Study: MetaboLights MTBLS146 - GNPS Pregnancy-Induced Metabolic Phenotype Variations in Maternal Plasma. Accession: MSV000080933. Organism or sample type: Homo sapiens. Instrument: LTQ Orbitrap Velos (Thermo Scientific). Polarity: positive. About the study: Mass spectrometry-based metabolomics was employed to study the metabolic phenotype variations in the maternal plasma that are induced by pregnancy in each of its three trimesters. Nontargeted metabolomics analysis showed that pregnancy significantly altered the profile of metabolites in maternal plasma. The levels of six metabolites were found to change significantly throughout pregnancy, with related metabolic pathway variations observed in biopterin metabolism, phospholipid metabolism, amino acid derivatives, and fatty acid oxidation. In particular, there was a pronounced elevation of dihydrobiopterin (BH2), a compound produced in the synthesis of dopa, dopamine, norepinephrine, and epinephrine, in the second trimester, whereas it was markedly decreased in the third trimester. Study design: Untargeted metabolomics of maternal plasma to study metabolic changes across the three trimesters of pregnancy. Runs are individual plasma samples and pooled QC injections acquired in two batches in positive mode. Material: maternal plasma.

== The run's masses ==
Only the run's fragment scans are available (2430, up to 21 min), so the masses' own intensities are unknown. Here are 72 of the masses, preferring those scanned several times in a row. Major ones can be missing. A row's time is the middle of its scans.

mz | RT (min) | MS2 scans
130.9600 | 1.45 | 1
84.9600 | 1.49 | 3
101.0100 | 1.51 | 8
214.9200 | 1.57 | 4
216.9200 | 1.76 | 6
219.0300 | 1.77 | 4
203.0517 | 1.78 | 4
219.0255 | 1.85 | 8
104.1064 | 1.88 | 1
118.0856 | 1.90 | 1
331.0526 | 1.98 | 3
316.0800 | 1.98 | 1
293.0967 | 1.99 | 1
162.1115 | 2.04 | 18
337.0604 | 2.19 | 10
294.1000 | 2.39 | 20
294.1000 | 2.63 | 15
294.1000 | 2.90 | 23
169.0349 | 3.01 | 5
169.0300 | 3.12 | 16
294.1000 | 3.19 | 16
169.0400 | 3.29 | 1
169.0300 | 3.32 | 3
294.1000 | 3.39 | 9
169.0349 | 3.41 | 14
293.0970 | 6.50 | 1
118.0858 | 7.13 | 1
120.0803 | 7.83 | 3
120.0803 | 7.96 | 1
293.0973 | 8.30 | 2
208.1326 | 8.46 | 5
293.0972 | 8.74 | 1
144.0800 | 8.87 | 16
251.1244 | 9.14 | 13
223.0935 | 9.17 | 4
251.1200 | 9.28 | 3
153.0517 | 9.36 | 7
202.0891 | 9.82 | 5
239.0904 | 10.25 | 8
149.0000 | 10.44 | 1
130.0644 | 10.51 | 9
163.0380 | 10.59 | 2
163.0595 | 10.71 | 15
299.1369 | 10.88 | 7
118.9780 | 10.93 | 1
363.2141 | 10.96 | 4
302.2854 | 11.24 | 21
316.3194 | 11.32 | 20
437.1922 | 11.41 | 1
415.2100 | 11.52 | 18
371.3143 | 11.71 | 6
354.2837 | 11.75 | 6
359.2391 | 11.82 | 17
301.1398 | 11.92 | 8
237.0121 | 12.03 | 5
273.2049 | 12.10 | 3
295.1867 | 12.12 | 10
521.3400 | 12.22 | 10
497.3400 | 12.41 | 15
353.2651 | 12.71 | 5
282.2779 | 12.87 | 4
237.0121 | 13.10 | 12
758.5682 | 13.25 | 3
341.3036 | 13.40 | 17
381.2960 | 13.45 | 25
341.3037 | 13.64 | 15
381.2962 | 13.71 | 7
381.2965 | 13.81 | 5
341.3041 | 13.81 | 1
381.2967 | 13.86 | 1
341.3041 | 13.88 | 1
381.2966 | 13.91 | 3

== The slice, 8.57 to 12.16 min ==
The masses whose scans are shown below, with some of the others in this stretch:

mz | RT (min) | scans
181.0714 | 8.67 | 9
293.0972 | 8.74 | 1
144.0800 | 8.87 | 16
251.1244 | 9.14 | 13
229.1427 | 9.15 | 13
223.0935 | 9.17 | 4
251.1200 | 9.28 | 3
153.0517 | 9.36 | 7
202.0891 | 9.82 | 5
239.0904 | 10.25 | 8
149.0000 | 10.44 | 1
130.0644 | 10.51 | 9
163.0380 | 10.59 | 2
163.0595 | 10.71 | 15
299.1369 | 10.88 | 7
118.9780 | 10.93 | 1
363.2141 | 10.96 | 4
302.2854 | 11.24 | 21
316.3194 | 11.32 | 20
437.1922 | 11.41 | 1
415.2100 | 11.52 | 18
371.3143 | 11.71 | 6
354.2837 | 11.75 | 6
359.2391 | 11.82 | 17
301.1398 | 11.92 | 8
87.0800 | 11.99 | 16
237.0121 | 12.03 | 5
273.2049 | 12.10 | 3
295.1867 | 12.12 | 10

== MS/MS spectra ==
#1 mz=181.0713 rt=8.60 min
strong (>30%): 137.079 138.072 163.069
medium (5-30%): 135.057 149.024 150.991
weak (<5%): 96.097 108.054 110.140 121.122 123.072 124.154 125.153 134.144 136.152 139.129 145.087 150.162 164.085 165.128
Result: Ion formula probably C7H9N4O2+. This scan alone may not settle the call. Much of the strong signal is not assigned to this ion.

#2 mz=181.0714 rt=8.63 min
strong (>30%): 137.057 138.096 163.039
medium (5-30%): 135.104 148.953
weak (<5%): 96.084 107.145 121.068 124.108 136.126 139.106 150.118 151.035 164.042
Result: C7H9N4O2+; most likely C7H8N4O2 as [M+H]+. No structure assigned. This scan alone may not settle the call.
Structure candidates for C7H8N4O2 [M+H]+, most likely first: Theobromine, Cn1cnc2c1c(=O)[nH]c(=O)n2C, p=36%; 6-hydroxy-5-methyl-6,8-dihydropteridin-7-one, CN1c2cncnc2NC(=O)C1O, p=5%; Cn1c(O)nc2c1cnc(=O)n2C (in silico), p=3%; other, p=56%

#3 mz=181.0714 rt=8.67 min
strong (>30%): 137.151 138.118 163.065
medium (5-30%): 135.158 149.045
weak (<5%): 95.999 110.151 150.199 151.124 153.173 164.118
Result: Composition C7H9N4O2+; not identified further. This scan alone may not settle the call. Much of the strong signal is not assigned to this ion.

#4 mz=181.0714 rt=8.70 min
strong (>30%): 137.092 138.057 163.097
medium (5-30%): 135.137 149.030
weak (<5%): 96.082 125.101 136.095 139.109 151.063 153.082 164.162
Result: Ion formula probably C7H9N4O2+. This scan alone may not settle the call. Much of the strong signal is not assigned to this ion.

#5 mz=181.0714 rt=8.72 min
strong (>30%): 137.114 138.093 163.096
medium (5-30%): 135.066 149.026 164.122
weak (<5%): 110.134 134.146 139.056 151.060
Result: Composition C7H9N4O2+; not identified further. This scan alone may not settle the call. Much of the strong signal is not assigned to this ion.

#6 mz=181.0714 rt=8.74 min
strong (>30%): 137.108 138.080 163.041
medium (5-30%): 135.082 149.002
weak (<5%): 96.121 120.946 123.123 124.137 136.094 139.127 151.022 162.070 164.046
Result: Composition C7H9N4O2+; not identified further. This scan alone may not settle the call. Much of the strong signal is not assigned to this ion.

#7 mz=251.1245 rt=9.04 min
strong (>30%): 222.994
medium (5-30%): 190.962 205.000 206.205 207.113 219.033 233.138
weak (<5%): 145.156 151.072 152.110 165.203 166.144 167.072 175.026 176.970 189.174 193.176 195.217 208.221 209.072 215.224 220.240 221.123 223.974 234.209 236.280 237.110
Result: Ion formula probably C12H20NaO4+. This ion alone may not settle the call. Much of the strong signal is not assigned to this ion.

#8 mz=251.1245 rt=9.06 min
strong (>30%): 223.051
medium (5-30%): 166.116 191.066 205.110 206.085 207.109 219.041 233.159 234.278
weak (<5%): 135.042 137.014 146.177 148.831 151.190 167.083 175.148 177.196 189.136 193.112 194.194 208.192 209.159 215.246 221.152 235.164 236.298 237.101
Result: Ion formula probably C12H20NaO4+. This ion alone may not settle the call. Much of the strong signal is not assigned to this ion.

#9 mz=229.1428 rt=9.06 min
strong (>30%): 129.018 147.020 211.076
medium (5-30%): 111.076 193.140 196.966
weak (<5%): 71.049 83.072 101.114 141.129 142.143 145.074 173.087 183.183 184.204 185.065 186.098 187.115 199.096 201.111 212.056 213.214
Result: Ion formula probably C12H21O4+. This scan alone may not settle the call. Much of the strong signal is not assigned to this ion.

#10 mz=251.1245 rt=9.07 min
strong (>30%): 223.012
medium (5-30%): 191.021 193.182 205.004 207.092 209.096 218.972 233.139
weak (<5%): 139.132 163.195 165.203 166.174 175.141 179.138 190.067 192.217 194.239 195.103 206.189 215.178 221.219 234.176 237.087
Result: Ion formula probably C12H20NaO4+. This ion alone may not settle the call. Much of the strong signal is not assigned to this ion.

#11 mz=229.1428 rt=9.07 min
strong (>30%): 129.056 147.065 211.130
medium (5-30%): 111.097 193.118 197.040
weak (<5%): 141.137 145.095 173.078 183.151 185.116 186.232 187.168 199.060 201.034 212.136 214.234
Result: Ion formula probably C12H21O4+. This scan alone may not settle the call.

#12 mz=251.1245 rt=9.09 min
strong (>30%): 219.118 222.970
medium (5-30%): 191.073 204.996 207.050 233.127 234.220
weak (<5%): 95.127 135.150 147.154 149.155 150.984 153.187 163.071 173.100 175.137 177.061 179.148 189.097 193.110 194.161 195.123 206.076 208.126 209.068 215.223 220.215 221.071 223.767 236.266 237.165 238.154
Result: Ion formula probably C12H20NaO4+. This ion alone may not settle the call. Much of the strong signal is not assigned to this ion.

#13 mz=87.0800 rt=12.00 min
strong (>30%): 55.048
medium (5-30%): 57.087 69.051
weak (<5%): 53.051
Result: Ion formula probably C5H11O+. This scan alone may not settle the call. Much of the strong signal is not assigned to this ion.

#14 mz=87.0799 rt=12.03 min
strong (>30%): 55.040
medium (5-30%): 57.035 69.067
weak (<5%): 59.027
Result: Ion formula probably C5H11O+. Much of the strong signal is not assigned to this ion.

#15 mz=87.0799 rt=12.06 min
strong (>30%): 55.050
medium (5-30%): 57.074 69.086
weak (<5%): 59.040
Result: Composition C5H11O+; not identified further. This scan alone may not settle the call. Much of the strong signal is not assigned to this ion.

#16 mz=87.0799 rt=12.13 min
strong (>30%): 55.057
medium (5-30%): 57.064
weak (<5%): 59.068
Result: Ion formula probably C5H11O+. Much of the strong signal is not assigned to this ion.

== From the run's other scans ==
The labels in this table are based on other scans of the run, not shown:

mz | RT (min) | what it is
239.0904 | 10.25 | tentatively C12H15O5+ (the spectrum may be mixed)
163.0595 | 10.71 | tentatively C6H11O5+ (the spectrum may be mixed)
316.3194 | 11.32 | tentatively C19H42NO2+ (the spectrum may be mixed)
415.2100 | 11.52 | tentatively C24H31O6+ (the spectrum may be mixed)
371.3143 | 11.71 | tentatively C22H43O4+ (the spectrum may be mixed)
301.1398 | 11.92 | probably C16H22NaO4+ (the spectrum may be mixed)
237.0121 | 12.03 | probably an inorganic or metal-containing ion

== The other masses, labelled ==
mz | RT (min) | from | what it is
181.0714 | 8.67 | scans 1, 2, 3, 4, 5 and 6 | probably C7H8N4O2 [M+H]+
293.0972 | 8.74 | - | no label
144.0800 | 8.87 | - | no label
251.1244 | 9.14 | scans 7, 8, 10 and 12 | tentatively C12H20NaO4+ (the spectrum may be mixed)
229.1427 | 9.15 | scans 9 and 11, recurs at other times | tentatively C12H21O4+ (the spectrum may be mixed) (perhaps background, or a peak's tail)
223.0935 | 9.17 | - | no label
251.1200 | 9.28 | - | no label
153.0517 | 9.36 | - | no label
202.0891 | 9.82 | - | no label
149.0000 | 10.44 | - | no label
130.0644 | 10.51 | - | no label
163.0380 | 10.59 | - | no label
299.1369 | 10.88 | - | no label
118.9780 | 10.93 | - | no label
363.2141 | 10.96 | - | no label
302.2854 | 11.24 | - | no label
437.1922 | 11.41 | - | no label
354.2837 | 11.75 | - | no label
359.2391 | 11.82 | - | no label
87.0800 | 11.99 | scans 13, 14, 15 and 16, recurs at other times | tentatively C5H11O+ (the spectrum may be mixed) (perhaps background, or a peak's tail)
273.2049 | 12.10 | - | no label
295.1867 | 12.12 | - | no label